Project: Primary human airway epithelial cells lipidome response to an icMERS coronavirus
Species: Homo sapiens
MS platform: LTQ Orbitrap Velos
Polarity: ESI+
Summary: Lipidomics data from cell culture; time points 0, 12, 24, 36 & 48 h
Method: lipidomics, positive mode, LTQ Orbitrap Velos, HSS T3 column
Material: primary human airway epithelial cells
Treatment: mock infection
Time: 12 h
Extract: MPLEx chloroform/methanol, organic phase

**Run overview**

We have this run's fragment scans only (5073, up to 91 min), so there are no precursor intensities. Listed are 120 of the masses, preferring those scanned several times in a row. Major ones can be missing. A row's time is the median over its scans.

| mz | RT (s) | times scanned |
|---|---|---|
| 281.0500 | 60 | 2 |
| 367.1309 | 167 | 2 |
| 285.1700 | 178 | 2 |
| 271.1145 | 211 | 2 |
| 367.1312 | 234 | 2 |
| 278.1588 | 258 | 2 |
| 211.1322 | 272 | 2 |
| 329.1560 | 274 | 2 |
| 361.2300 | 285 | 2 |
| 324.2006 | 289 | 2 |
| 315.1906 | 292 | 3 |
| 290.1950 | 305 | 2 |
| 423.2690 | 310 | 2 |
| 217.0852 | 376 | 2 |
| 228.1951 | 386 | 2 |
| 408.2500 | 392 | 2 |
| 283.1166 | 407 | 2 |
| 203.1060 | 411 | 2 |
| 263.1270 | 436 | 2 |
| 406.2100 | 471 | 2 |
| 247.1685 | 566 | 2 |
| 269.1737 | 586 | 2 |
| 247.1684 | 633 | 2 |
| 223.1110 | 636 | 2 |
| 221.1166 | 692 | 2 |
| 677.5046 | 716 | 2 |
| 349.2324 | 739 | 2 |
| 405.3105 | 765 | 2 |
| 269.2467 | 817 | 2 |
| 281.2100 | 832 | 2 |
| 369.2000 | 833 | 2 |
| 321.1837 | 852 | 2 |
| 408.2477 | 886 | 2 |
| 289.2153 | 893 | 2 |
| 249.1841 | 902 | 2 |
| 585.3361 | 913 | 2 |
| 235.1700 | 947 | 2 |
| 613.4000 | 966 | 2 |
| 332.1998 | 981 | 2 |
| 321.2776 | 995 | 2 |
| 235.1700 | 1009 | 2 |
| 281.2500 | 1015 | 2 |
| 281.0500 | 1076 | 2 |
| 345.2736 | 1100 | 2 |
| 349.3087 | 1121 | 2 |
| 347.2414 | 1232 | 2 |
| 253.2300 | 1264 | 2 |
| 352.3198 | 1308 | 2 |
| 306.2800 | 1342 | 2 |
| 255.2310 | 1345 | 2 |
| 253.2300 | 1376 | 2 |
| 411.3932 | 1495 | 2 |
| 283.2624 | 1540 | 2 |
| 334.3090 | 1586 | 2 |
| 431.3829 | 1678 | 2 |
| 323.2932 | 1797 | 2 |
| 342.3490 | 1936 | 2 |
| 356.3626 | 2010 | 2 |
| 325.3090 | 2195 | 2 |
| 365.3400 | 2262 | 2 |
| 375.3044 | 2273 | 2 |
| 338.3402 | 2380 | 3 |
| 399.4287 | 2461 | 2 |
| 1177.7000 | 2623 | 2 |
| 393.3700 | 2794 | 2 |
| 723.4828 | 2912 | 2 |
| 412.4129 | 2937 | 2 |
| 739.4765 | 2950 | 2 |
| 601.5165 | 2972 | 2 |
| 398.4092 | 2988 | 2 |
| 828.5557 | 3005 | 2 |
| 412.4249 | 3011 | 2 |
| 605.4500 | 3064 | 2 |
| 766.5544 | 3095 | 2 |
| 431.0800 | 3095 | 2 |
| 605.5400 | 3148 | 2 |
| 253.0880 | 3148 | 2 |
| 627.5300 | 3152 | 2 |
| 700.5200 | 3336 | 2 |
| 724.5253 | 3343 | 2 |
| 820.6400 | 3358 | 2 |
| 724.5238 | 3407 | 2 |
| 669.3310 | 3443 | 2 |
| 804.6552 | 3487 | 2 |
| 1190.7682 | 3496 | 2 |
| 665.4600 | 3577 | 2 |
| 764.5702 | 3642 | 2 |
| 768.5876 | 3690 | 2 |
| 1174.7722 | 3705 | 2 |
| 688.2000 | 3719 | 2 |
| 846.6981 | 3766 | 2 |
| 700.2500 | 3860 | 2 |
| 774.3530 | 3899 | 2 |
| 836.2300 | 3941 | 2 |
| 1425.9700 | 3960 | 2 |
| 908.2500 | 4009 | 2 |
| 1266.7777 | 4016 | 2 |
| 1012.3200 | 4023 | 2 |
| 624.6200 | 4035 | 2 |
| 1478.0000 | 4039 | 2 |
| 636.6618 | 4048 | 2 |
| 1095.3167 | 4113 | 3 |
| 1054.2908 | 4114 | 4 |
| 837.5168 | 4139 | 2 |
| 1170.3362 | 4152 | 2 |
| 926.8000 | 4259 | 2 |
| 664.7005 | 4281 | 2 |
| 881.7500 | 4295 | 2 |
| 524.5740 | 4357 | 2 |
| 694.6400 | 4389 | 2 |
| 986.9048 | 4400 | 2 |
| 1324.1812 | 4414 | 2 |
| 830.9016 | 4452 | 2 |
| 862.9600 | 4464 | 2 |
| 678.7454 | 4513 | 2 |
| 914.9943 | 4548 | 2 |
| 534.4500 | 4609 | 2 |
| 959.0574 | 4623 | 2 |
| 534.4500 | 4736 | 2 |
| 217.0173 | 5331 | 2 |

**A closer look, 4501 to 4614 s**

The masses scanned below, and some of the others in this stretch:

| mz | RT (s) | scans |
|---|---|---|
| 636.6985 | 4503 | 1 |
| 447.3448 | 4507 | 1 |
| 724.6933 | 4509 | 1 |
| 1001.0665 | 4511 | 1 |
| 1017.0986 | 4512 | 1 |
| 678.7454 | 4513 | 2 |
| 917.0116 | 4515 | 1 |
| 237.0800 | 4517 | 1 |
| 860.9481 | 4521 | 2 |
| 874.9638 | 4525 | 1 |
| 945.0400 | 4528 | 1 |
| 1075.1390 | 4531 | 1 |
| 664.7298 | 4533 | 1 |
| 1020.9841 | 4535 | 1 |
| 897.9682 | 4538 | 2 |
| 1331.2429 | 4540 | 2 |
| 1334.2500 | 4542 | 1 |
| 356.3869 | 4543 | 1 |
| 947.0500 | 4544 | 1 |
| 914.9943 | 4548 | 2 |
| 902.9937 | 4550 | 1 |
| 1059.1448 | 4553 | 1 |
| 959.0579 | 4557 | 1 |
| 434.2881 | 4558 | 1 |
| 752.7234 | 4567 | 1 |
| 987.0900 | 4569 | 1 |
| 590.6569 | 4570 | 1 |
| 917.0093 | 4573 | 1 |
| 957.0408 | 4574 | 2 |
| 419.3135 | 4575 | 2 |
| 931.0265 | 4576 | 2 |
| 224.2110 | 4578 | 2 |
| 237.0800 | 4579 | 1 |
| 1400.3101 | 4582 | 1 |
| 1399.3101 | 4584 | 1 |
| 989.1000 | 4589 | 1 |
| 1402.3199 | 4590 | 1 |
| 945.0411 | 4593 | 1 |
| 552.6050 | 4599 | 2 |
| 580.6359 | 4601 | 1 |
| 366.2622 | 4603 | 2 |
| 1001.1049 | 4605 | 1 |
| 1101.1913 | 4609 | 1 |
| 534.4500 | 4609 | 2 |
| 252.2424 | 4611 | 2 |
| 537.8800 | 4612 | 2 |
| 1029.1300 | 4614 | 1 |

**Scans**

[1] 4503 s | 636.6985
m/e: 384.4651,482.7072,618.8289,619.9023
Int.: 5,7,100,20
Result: Best ion formula, uncertain: C43H90NO+.

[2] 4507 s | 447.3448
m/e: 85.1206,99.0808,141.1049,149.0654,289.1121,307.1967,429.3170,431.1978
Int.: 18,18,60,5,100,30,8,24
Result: Best ion formula, uncertain: C28H47O4+. Some main peaks are unassigned, so the spectrum may be mixed.

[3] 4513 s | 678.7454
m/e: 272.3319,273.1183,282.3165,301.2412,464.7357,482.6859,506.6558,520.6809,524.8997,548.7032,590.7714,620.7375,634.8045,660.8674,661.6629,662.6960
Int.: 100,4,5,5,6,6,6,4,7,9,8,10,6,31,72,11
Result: Reads as inorganic or metal-containing ion. Confidence 0.65.

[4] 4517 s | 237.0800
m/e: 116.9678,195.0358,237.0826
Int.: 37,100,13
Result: Reads as inorganic or metal-containing ion. Confidence 0.93.

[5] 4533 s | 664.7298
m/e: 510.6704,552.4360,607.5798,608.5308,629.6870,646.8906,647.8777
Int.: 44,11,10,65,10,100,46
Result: Reads as inorganic or metal-containing ion. This scan alone may not settle the call. Confidence 0.78.

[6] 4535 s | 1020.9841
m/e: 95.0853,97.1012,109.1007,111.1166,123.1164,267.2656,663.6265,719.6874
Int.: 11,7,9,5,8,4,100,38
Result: [M+NH4]+ of TG 62:0, C65H126O6 (rule-based lipid annotation).
Peak assignments: 95.0853 C7H11+ | 97.1012 C7H13+ | 109.1007 C8H13+ | 111.1166 C8H15+ | 123.1164 C9H15+ | 663.6265 C43H83O4+ | 719.6874 C47H91O4+

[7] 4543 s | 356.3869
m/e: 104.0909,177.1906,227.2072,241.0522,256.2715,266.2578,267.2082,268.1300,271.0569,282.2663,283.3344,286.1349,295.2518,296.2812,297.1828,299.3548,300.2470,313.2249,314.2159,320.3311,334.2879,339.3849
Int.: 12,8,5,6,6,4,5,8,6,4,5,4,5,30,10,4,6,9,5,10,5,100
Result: Best ion formula, uncertain: C23H50NO+. Confidence 0.83.
Peak assignments: 283.3344 C20H43+ (loss of C3H7NO)

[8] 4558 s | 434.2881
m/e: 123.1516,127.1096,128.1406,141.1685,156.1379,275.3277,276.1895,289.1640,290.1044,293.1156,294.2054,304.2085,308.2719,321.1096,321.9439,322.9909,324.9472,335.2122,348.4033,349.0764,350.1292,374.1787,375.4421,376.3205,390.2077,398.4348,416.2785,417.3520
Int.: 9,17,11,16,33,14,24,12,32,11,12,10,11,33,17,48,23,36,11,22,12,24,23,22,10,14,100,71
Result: Best ion formula, uncertain: C25H40NO5+. Some main peaks are unassigned, so the spectrum may be mixed.

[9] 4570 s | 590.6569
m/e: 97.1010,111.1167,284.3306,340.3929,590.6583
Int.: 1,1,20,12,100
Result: Ion formula C41H84N+; adduct and structure open. Confidence 0.94. Likely class: Organonitrogen compounds.
Peak assignments: 97.1010 C7H13+ | 111.1167 C8H15+ | 284.3306 C19H42N+ | 340.3929 C23H50N+ | 590.6583 C41H84N+ precursor
Possible structures for C41H84N [M]+ (probability): [(Z)-docos-13-enyl]-heptadecyl-dimethylazanium, CCCCCCCCC=CCCCCCCCCCCCC[N+](C)(C)CCCCCCCCCCCCCCCCC 20% | other 80%

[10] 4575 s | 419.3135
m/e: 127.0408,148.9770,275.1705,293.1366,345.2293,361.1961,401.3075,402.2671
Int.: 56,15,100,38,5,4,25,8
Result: Best ion formula, uncertain: C26H43O4+. Some main peaks are unassigned, so the spectrum may be mixed.

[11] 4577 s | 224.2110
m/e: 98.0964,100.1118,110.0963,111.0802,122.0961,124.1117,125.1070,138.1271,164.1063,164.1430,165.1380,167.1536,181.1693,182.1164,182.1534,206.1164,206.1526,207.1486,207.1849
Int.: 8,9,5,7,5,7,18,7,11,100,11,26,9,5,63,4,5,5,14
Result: Ion C13H26N3+, likely [M+H]+ of C13H25N3; structure open. Confidence 0.87.
Peak assignments: 98.0964 C6H12N+ | 100.1118 C6H14N+ | 110.0963 C7H12N+ | 122.0961 C8H12N+ | 124.1117 C8H14N+ | 125.1070 C7H13N2+ (loss of C6H13N) | 138.1271 C9H16N+ (loss of C4H10N2) | 164.1430 C11H18N+ (loss of C2H8N2) | 165.1380 C10H17N2+ (loss of C3H9N) | 167.1536 C10H19N2+ (loss of C3H7N) | 181.1693 C11H21N2+ (loss of C2H5N) | 207.1849 C13H23N2+ (loss of NH3)
Possible structures for C13H25N3 [M+H]+ (probability): CC(C)C1N2CC3(C)CN1CC(C)(C2)C3N 11% | other 89%

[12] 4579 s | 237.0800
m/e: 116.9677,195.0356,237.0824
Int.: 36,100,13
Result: Reads as inorganic or metal-containing ion. Confidence 0.93.

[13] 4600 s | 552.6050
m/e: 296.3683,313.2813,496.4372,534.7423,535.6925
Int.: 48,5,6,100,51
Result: Best ion formula, uncertain: C37H78NO+.

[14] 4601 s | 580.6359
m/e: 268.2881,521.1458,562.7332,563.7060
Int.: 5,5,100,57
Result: Reads as inorganic or metal-containing ion. This scan alone may not settle the call. Confidence 0.78.

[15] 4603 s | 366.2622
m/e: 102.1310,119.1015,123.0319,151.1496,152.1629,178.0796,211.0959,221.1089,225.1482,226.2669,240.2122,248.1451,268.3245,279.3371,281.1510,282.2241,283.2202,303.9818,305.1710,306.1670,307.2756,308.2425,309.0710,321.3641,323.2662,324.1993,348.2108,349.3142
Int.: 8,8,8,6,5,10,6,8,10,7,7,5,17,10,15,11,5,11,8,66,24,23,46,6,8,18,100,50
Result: Best ion formula, uncertain: C21H36NO4+. Some main peaks are unassigned, so the spectrum may be mixed.

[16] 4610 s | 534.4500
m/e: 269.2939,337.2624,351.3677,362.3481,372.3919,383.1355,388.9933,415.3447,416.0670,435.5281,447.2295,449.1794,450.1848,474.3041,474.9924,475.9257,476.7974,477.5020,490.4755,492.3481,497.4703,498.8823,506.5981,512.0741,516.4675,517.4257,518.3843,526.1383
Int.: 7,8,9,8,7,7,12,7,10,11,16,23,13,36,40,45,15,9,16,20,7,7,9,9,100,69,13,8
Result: Best ion formula, uncertain: C33H60NO4+.

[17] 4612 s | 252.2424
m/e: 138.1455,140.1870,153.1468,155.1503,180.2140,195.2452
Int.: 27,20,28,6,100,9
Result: Ion formula C15H30N3+; adduct and structure open. This scan alone may not settle the call. Some main peaks are unassigned, so the spectrum may be mixed.

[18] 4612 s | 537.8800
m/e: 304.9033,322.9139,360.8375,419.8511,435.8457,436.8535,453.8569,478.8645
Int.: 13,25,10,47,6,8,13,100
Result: Reads as inorganic or metal-containing ion. Confidence 0.80.

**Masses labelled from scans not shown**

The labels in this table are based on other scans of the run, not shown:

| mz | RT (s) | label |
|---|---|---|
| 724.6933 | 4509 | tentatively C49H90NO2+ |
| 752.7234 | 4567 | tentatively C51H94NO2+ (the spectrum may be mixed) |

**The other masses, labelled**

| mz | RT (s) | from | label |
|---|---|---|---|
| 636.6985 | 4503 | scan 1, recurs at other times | tentatively C43H90NO+ (perhaps background, or a peak's tail) |
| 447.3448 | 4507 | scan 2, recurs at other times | tentatively C28H47O4+ (the spectrum may be mixed) (perhaps background, or a peak's tail) |
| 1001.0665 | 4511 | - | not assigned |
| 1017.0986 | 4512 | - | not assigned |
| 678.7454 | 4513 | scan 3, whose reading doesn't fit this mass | not assigned |
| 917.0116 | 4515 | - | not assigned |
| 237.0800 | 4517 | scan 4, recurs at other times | probably an inorganic or metal-containing ion (perhaps background, or a peak's tail) |
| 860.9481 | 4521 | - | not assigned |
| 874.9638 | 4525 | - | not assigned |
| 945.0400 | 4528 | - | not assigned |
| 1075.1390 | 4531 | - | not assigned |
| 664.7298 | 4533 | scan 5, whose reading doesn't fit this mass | not assigned |
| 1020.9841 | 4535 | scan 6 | TG 62:0, C65H126O6 [M+NH4]+ |
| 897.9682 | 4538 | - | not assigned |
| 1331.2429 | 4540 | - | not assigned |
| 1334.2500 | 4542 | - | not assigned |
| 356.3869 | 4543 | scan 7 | tentatively C23H50NO+ |
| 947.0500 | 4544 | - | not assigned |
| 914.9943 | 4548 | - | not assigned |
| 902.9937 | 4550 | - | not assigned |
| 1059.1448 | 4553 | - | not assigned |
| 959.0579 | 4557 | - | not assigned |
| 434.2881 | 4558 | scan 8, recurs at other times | tentatively C25H40NO5+ (the spectrum may be mixed) (perhaps background, or a peak's tail) |
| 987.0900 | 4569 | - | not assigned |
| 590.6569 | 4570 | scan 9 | C41H84N+ |
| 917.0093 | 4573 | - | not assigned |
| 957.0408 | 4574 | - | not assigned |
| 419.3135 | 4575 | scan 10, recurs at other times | tentatively C26H43O4+ (the spectrum may be mixed) (perhaps background, or a peak's tail) |
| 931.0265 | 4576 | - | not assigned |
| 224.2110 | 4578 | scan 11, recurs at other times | probably C13H25N3 [M+H]+ (perhaps background, or a peak's tail) |
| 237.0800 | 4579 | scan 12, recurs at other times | probably an inorganic or metal-containing ion (perhaps background, or a peak's tail) |
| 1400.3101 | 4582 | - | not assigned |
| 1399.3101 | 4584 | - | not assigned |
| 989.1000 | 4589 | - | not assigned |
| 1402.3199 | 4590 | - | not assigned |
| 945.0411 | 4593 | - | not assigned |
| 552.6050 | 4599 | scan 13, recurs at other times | tentatively C37H78NO+ (perhaps background, or a peak's tail) |
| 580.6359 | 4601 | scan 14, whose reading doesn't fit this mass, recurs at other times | not assigned (perhaps background, or a peak's tail) |
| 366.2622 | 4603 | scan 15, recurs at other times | tentatively C21H36NO4+ (the spectrum may be mixed) (perhaps background, or a peak's tail) |
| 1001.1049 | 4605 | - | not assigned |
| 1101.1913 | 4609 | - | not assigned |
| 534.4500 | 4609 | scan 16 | tentatively C33H60NO4+ |
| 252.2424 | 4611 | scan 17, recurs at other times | probably C15H30N3+ (the spectrum may be mixed) (perhaps background, or a peak's tail) |
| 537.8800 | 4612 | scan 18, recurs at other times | probably an inorganic or metal-containing ion (perhaps background, or a peak's tail) |
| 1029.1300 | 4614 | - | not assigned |